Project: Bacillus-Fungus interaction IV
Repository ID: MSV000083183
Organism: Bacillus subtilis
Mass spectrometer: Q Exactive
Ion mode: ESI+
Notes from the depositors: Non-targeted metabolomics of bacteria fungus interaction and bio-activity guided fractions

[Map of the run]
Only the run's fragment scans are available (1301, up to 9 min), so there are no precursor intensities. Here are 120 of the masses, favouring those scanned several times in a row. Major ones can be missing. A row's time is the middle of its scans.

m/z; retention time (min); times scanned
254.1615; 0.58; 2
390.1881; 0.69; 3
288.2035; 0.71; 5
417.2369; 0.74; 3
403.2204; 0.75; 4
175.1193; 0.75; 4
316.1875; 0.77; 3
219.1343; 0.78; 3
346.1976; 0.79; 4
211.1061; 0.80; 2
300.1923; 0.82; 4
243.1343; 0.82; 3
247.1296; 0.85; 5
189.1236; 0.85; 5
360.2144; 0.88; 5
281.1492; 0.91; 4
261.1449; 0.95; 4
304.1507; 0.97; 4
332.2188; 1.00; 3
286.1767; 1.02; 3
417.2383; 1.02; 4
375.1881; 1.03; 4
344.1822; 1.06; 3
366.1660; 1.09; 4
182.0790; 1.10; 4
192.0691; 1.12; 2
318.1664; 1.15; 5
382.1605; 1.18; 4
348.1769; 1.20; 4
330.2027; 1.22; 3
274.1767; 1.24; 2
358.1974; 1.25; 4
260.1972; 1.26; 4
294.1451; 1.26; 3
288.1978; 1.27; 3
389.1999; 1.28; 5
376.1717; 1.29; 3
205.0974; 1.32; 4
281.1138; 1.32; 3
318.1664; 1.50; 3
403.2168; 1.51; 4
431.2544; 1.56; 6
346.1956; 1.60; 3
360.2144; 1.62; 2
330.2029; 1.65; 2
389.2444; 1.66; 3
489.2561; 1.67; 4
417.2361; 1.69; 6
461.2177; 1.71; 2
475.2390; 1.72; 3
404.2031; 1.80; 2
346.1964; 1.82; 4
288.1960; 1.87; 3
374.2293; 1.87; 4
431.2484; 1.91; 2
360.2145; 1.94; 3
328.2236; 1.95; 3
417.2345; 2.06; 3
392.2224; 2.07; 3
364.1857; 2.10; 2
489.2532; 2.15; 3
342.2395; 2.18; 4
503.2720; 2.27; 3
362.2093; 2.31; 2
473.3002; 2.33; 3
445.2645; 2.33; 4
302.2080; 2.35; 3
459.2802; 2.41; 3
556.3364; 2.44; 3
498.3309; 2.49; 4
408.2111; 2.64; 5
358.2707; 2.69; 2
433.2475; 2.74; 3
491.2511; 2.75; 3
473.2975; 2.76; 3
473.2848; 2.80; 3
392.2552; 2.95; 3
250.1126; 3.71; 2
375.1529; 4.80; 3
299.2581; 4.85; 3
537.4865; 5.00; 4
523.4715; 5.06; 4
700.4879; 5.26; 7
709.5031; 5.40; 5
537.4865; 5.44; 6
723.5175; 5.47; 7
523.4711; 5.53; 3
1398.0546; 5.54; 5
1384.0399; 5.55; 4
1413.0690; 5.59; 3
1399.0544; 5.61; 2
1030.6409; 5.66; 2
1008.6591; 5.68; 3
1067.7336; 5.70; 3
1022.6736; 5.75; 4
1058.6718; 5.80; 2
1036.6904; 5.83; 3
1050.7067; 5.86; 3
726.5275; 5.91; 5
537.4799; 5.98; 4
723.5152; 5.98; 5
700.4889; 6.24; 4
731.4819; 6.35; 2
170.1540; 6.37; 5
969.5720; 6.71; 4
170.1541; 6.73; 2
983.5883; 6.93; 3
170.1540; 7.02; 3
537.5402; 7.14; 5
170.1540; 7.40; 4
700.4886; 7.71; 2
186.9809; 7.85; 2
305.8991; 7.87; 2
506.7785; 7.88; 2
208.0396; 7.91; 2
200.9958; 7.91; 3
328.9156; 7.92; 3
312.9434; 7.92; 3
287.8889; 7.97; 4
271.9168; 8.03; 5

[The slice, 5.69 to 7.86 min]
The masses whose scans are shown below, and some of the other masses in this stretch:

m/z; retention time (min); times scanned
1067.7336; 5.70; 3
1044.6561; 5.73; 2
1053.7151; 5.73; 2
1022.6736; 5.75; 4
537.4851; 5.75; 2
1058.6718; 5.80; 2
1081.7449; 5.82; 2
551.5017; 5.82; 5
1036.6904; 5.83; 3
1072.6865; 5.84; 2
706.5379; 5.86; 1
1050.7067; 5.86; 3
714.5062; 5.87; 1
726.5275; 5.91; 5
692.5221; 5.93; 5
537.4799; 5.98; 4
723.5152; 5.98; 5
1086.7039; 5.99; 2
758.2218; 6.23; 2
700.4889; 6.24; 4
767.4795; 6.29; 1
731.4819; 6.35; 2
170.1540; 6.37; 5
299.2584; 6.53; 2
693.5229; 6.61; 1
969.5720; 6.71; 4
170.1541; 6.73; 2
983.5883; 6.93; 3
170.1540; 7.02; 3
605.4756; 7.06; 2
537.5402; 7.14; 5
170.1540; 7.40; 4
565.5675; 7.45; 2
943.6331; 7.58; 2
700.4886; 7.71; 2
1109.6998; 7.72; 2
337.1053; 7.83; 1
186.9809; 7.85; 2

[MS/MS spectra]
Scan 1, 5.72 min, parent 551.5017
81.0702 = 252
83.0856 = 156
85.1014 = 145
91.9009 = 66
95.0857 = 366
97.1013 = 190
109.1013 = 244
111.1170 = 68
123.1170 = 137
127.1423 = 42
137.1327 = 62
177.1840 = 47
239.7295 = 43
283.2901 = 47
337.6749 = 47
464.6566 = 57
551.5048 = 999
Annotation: Best ion formula, uncertain: C35H67O4+.
Peak formulas, by exact mass:
  551.5048: C35H67O4+ precursor
  137.1327: C10H17+
  123.1170: C9H15+
  111.1170: C8H15+
  109.1013: C8H13+
  97.1013: C7H13+
  95.0857: C7H11+
  85.1014: C6H13+
  83.0856: C6H11+
  81.0702: C6H9+

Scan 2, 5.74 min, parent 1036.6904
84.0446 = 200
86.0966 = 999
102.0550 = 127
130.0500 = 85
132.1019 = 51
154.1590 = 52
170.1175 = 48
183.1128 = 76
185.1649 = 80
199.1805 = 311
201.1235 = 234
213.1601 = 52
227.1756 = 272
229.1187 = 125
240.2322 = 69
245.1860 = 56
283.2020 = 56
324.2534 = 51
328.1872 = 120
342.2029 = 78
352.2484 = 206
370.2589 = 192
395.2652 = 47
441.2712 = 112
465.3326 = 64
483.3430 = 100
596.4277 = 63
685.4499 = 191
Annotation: Likely formula C53H93N7O13 ([M+H]+, ion C53H94N7O13+). Estimated probability 1.00. Class: Peptidomimetics.
Peak formulas, by exact mass:
  324.2534: C19H34NO3+
  283.2020: C15H27N2O3+
  245.1860: C12H25N2O3+
  240.2322: C15H30NO+
  227.1756: C12H23N2O2+
  213.1601: C11H21N2O2+
  201.1235: C9H17N2O3+
  199.1805: C11H23N2O+
  185.1649: C10H21N2O+
  183.1128: C9H15N2O2+
  170.1175: C9H16NO2+
  154.1590: C10H20N+
  132.1019: C6H14NO2+
  130.0500: C5H8NO3+
  102.0550: C4H8NO2+
  86.0966: C5H12N+
  84.0446: C4H6NO+

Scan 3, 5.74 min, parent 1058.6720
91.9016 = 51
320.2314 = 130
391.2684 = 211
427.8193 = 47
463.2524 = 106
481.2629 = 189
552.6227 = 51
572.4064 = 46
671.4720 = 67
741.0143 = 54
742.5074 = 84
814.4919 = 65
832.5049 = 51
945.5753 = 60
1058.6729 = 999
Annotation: Comes out with scan 2, and together they fit one molecule, C53H93N7O13, as [M+H]+ there and [M+Na]+ here. That would make the ion C53H93N7NaO13+.

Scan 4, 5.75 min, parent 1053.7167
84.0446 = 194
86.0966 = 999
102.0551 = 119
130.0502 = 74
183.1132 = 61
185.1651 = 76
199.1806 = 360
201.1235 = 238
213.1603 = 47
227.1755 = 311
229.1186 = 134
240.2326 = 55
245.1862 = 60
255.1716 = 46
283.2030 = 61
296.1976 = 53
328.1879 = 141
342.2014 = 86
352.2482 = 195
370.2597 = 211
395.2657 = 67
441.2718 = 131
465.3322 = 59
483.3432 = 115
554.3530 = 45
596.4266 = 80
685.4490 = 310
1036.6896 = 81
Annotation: [M+NH4]+ of C53H93N7O13; a weak lead is CCCCCCCCCCCCC1CC(=O)NC(CCC(=O)O)C(=O)NC(CC(C)C)C(=O)NC(CC(C)C)C(=O)NC(C(C)C)C(=O)NC(CC(=O)O)C(=O)NC(CC(C)C)C(=O)NC(CC(C)C)C(=O)O1 or something close to it. Estimated probability 0.52. Class: Peptidomimetics.
Peak formulas, by exact mass:
  1036.6896: C53H94N7O13+ loss of NH3
  296.1976: C15H26N3O3+
  283.2030: C15H27N2O3+
  255.1716: C13H23N2O3+
  245.1862: C12H25N2O3+
  240.2326: C15H30NO+
  227.1755: C12H23N2O2+
  213.1603: C11H21N2O2+
  201.1235: C9H17N2O3+
  199.1806: C11H23N2O+
  185.1651: C10H21N2O+
  183.1132: C9H15N2O2+
  130.0502: C5H8NO3+
  102.0551: C4H8NO2+
  86.0966: C5H12N+
  84.0446: C4H6NO+
Candidates for C53H93N7O13 [M+NH4]+, with the chance of each:
  6% CCCCCCCCCCCCC1CC(=O)NC(CCC(=O)O)C(=O)NC(CC(C)C)C(=O)NC(CC(C)C)C(=O)NC(C(C)C)C(=O)NC(CC(=O)O)C(=O)NC(CC(C)C)C(=O)NC(CC(C)C)C(=O)O1
  6% Surfactin C, CC(C)CCCCCCCCCC1CC(O)=NC(CCC(=O)O)C(O)=NC(CC(C)C)C(O)=NC(CC(C)C)C(O)=NC(C(C)C)C(O)=NC(CC(=O)O)C(O)=NC(CC(C)C)C(O)=NC(CC(C)C)C(=O)O1
  88% not listed

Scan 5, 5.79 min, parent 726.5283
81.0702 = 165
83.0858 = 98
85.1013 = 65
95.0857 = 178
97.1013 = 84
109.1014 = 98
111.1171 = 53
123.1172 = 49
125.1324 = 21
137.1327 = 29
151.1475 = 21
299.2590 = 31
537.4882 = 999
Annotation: Fragments are those of a phosphatidylglycerol (or its isomer BMP). Mass fits PG 31:0, C37H73O10P, as [M+NH4]+. Sum composition; the individual chains are not resolved.
Peak formulas, by exact mass:
  537.4882: C34H65O4+
  123.1172: C9H15+
  111.1171: C8H15+
  109.1014: C8H13+
  97.1013: C7H13+
  95.0857: C7H11+
  85.1013: C6H13+
  83.0858: C6H11+
  81.0702: C6H9+

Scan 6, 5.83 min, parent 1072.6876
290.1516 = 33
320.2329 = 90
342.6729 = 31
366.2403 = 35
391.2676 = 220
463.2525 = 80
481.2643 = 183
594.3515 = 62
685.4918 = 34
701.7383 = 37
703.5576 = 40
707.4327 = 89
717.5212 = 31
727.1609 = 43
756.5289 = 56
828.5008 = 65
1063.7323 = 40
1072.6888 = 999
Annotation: Likely Surfactin D, CC(C)CCCCCCCCCCC1CC(=O)NC(CCC(=O)O)C(=O)NC(CC(C)C)C(=O)NC(CC(C)C)C(=O)NC(C(C)C)C(=O)NC(CC(=O)O)C(=O)NC(CC(C)C)C(=O)NC(CC(C)C)C(=O)O1 or a close isomer (C54H95N7O13, [M+Na]+). Estimated probability 0.88.
Candidates for C54H95N7O13 [M+Na]+, with the chance of each:
  33% Surfactin D, CC(C)CCCCCCCCCCC1CC(=O)NC(CCC(=O)O)C(=O)NC(CC(C)C)C(=O)NC(CC(C)C)C(=O)NC(C(C)C)C(=O)NC(CC(=O)O)C(=O)NC(CC(C)C)C(=O)NC(CC(C)C)C(=O)O1
  9% CCC(C)CCCCCCCCC1CC(=O)NC(CCC(=O)OC)C(=O)NC(CC(C)C)C(=O)NC(CC(C)C)C(=O)NC(C(C)C)C(=O)NC(CC(=O)O)C(=O)NC(CC(C)C)C(=O)NC(CC(C)C)C(=O)O1
  7% CCCC1NC(=O)C(CCC(=O)O)NC(=O)CC(CCCCCCCCCCCC(C)C)OC(=O)C(C(C)C)NC(=O)C(CC(C)C)NC(=O)C(CC(=O)O)NC(=O)C(CC(C)C)NC(=O)C(CC(C)C)NC1=O
  4% CCC(C)C1NC(=O)C(CC(C)C)NC(=O)C(CC(=O)O)NC(=O)C(C(C)C)NC(=O)C(CC(C)C)NC(=O)C(CC(C)C)NC(=O)C(CCC(=O)O)NC(=O)CC(CCCCCCCCCCC(C)C)OC1=O (in silico)
  4% CCC(C)CCCCCCCCC1CC(=O)NC(CCC(=O)OC)C(=O)NC(CC(C)C)C(=O)NC(CC(C)C)C(=O)NC(C(C)C)C(=O)NC(CC(=O)O)C(=O)NC(CC(C)C)C(=O)NC(C(C)CC)C(=O)O1
  43% not listed

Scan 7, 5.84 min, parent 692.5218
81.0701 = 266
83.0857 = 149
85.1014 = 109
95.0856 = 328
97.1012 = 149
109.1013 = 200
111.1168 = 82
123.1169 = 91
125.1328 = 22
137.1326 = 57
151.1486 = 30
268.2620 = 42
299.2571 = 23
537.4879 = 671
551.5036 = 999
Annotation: Level 3: PE 32:0 | C37H74NO8P | [M+H]+.
Peak formulas, by exact mass:
  551.5036: C35H67O4+
  537.4879: C34H65O4+
  137.1326: C10H17+
  123.1169: C9H15+
  111.1168: C8H15+
  109.1013: C8H13+
  97.1012: C7H13+
  95.0856: C7H11+
  85.1014: C6H13+
  83.0857: C6H11+
  81.0701: C6H9+

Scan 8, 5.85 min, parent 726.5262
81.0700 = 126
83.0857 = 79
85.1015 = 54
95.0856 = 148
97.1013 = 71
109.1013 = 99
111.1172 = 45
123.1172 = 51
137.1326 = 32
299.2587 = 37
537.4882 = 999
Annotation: phosphatidylglycerol (or its isomer BMP); PG 31:0; C37H73O10P; [M+NH4]+. Only the total of carbons and double bonds is known.
Peak formulas, by exact mass:
  537.4882: C34H65O4+
  123.1172: C9H15+
  111.1172: C8H15+
  109.1013: C8H13+
  97.1013: C7H13+
  95.0856: C7H11+
  85.1015: C6H13+
  83.0857: C6H11+
  81.0700: C6H9+

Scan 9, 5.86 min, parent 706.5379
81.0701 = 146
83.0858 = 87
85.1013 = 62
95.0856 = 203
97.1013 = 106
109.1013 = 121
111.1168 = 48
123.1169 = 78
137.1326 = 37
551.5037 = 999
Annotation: Composition C38H77NO8P+; not identified further. Estimated probability 1.00.
Peak formulas, by exact mass:
  551.5037: C35H67O4+
  123.1169: C9H15+
  111.1168: C8H15+
  109.1013: C8H13+
  97.1013: C7H13+
  95.0856: C7H11+
  85.1013: C6H13+
  83.0858: C6H11+
  81.0701: C6H9+

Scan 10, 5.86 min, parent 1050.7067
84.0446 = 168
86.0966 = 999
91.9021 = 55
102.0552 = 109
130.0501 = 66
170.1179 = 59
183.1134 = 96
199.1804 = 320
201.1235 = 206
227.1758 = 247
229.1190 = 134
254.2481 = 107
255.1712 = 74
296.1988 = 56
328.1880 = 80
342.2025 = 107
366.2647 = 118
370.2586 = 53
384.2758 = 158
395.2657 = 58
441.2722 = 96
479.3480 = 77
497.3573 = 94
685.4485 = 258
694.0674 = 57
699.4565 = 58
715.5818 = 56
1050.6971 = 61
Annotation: Elutes with scan 6, and the two masses fit one molecule, C54H95N7O13, as [M+Na]+ there and [M+H]+ here. So this ion is probably C54H96N7O13+.
Peak formulas, by exact mass:
  1050.6971: C54H96N7O13+ precursor
  255.1712: C13H23N2O3+
  254.2481: C16H32NO+
  227.1758: C12H23N2O2+
  201.1235: C9H17N2O3+
  199.1804: C11H23N2O+
  183.1134: C9H15N2O2+
  170.1179: C9H16NO2+
  130.0501: C5H8NO3+
  102.0552: C4H8NO2+
  86.0966: C5H12N+
  84.0446: C4H6NO+
Candidates for C54H95N7O13 [M+H]+, with the chance of each:
  15% Surfactin D, CC(C)CCCCCCCCCCC1CC(=O)NC(CCC(=O)O)C(=O)NC(CC(C)C)C(=O)NC(CC(C)C)C(=O)NC(C(C)C)C(=O)NC(CC(=O)O)C(=O)NC(CC(C)C)C(=O)NC(CC(C)C)C(=O)O1
  14% CCCCCCCCCCCCCC1CC(=O)NC(CCC(=O)O)C(=O)NC(CC(C)C)C(=O)NC(CC(C)C)C(=O)NC(C(C)C)C(=O)NC(CC(=O)O)C(=O)NC(CC(C)C)C(=O)NC(CC(C)C)C(=O)O1 (in silico)
  4% CCC(C)C1NC(=O)C(CC(C)C)NC(=O)C(CC(=O)O)NC(=O)C(C(C)C)NC(=O)C(CC(C)C)NC(=O)C(CC(C)C)NC(=O)C(CCC(=O)O)NC(=O)CC(CCCCCCCCCCC(C)C)OC1=O (in silico)
  67% not listed

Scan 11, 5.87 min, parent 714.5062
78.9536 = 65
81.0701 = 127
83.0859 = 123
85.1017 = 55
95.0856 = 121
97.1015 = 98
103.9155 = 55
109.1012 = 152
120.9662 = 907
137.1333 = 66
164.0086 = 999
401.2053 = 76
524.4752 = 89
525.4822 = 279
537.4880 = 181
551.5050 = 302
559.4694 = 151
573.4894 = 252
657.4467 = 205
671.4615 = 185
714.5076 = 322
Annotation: Likely formula C37H74NO8P ([M+Na]+, ion C37H74NNaO8P+). Estimated probability 0.95.
Peak formulas, by exact mass:
  714.5076: C37H74NNaO8P+ precursor
  671.4615: C35H69NaO8P+ loss of C2H5N
  657.4467: C34H67NaO8P+ loss of C3H7N
  559.4694: C34H64NaO4+
  551.5050: C35H67O4+
  401.2053: C18H35NaO6P+
  164.0086: C2H8NNaO4P+
  137.1333: C10H17+
  109.1012: C8H13+
  97.1015: C7H13+
  95.0856: C7H11+
  85.1017: C6H13+
  83.0859: C6H11+
  81.0701: C6H9+

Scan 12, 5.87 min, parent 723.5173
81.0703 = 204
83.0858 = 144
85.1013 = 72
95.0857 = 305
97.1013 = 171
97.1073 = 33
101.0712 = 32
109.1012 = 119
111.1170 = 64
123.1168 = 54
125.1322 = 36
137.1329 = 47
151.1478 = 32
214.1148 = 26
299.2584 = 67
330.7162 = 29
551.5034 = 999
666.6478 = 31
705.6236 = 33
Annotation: Likely formula C38H75O10P ([M+H]+, ion C38H76O10P+). Estimated probability 0.98.
Peak formulas, by exact mass:
  551.5034: C35H67O4+
  299.2584: C18H35O3+
  137.1329: C10H17+
  123.1168: C9H15+
  111.1170: C8H15+
  109.1012: C8H13+
  97.1013: C7H13+
  95.0857: C7H11+
  85.1013: C6H13+
  83.0858: C6H11+
  81.0703: C6H9+

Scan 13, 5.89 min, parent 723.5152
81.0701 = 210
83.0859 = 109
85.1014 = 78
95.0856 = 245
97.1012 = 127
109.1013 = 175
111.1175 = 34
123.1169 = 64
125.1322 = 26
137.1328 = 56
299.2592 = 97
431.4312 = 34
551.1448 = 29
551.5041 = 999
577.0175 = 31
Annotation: Likely formula C38H75O10P ([M+H]+, ion C38H76O10P+). Estimated probability 0.98. Class: Glycerophospholipids.
Peak formulas, by exact mass:
  551.5041: C35H67O4+
  299.2592: C18H35O3+
  137.1328: C10H17+
  123.1169: C9H15+
  109.1013: C8H13+
  97.1012: C7H13+
  95.0856: C7H11+
  85.1014: C6H13+
  83.0859: C6H11+
  81.0701: C6H9+

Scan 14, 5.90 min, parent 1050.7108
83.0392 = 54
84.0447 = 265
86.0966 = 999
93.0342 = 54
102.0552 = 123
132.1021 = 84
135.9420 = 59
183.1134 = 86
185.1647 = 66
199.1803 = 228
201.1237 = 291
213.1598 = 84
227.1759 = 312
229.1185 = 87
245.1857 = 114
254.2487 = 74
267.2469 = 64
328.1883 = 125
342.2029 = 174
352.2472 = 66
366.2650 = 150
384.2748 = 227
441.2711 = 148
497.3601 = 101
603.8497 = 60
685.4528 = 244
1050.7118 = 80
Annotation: Elutes with scan 6, and together they fit one molecule, C54H95N7O13, as [M+Na]+ there and [M+H]+ here. So this ion is probably C54H96N7O13+.
Peak formulas, by exact mass:
  1050.7118: C54H96N7O13+ precursor
  254.2487: C16H32NO+
  245.1857: C12H25N2O3+
  229.1185: C10H17N2O4+
  227.1759: C12H23N2O2+
  213.1598: C11H21N2O2+
  201.1237: C9H17N2O3+
  199.1803: C11H23N2O+
  185.1647: C10H21N2O+
  183.1134: C9H15N2O2+
  132.1021: C6H14NO2+
  102.0552: C4H8NO2+
  93.0342: C6H5O+
  86.0966: C5H12N+
  84.0447: C4H6NO+
Candidates for C54H95N7O13 [M+H]+, with the chance of each:
  15% Surfactin D, CC(C)CCCCCCCCCCC1CC(=O)NC(CCC(=O)O)C(=O)NC(CC(C)C)C(=O)NC(CC(C)C)C(=O)NC(C(C)C)C(=O)NC(CC(=O)O)C(=O)NC(CC(C)C)C(=O)NC(CC(C)C)C(=O)O1
  14% CCCCCCCCCCCCCC1CC(=O)NC(CCC(=O)O)C(=O)NC(CC(C)C)C(=O)NC(CC(C)C)C(=O)NC(C(C)C)C(=O)NC(CC(=O)O)C(=O)NC(CC(C)C)C(=O)NC(CC(C)C)C(=O)O1 (in silico)
  4% CCC(C)C1NC(=O)C(CC(C)C)NC(=O)C(CC(=O)O)NC(=O)C(C(C)C)NC(=O)C(CC(C)C)NC(=O)C(CC(C)C)NC(=O)C(CCC(=O)O)NC(=O)CC(CCCCCCCCCCC(C)C)OC1=O (in silico)
  67% not listed

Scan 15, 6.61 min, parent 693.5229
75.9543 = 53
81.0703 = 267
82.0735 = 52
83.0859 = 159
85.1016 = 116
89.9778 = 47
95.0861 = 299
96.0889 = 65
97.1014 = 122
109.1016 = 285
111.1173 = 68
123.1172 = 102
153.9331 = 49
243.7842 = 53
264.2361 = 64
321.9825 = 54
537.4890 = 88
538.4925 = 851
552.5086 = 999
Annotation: Composition C37H75NO8P+; not identified further. The selected precursor is its M+1 isotope peak. Estimated probability 0.95.

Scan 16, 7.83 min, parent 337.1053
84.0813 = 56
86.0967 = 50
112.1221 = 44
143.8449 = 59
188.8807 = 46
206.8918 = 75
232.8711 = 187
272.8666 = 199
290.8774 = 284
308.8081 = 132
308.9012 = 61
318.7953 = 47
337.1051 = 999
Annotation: Small ions: 86.0967 C5H12N+, 84.0813 C5H10N+. Formula: undetermined. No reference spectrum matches.

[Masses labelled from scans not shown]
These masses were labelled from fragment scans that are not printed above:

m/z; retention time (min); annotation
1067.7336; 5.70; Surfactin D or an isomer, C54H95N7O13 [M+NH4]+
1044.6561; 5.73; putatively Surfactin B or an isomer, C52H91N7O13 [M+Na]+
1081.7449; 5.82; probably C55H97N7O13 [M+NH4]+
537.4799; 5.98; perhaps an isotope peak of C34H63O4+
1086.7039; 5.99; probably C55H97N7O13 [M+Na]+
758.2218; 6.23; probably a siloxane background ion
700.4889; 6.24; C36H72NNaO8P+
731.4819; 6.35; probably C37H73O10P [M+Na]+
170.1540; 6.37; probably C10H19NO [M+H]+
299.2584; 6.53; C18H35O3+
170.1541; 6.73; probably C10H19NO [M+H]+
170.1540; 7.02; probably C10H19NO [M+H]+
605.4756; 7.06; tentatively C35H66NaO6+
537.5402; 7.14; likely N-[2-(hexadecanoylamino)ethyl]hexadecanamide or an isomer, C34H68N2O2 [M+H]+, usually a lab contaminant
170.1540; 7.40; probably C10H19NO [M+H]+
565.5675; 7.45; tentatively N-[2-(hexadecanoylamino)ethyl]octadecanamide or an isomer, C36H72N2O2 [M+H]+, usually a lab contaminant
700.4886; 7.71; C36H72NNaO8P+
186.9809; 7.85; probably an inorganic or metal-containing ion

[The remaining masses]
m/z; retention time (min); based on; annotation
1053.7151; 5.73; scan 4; tentatively CCCCCCCCCCCCC1CC(=O)NC(CCC(=O)O)C(=O)NC(CC(C)C)C(=O)NC(CC(C)C)C(=O)NC(C(C)C)C(=O)NC(CC(=O)O)C(=O)NC(CC(C)C)C(=O)NC(CC(C)C)C(=O)O1 or an isomer, C53H93N7O13 [M+NH4]+
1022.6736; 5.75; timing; probably [M+H]+ of the molecule that gives 1044.6561 (putatively Surfactin B or an isomer)
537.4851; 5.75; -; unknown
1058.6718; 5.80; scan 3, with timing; probably [M+Na]+ of the molecule that gives 1053.7151 (C53H93N7O13)
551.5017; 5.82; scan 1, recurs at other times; tentatively C35H67O4+ (perhaps background, or a peak's tail)
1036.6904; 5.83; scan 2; probably C53H93N7O13 [M+H]+
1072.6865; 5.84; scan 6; likely Surfactin D or an isomer, C54H95N7O13 [M+Na]+
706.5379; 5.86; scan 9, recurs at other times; C38H77NO8P+ (perhaps background, or a peak's tail)
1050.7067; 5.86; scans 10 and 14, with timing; probably [M+H]+ of the molecule that gives 1072.6865 (likely Surfactin D or an isomer)
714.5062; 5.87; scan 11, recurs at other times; probably C37H74NO8P [M+Na]+ (perhaps background, or a peak's tail)
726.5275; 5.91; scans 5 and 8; PG 31:0 or its isomer BMP, C37H73O10P [M+NH4]+
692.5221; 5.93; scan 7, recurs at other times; PE 32:0, C37H74NO8P [M+H]+ (perhaps background, or a peak's tail)
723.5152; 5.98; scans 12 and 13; probably C38H75O10P [M+H]+
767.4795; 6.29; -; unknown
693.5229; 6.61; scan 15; perhaps an isotope peak of C37H75NO8P+
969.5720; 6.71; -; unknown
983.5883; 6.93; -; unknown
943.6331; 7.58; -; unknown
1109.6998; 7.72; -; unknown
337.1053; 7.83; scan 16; unknown

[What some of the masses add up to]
- At 5.73 min, 2 masses probably come from one molecule, putatively Surfactin B or an isomer (C52H91N7O13): 1044.6561 [M+Na]+ and 1022.6736 [M+H]+.
- At 5.73 min, 2 masses probably come from one molecule, tentatively CCCCCCCCCCCCC1CC(=O)NC(CCC(=O)O)C(=O)NC(CC(C)C)C(=O)NC(CC(C)C)C(=O)NC(C(C)C)C(=O)NC(CC(=O)O)C(=O)NC(CC(C)C)C(=O)NC(CC(C)C)C(=O)O1 or an isomer (C53H93N7O13): 1053.7151 [M+NH4]+ and 1058.6718 [M+Na]+.
- At 5.84 min, 2 masses probably come from one molecule, likely Surfactin D or an isomer (C54H95N7O13): 1072.6865 [M+Na]+ and 1050.7067 [M+H]+.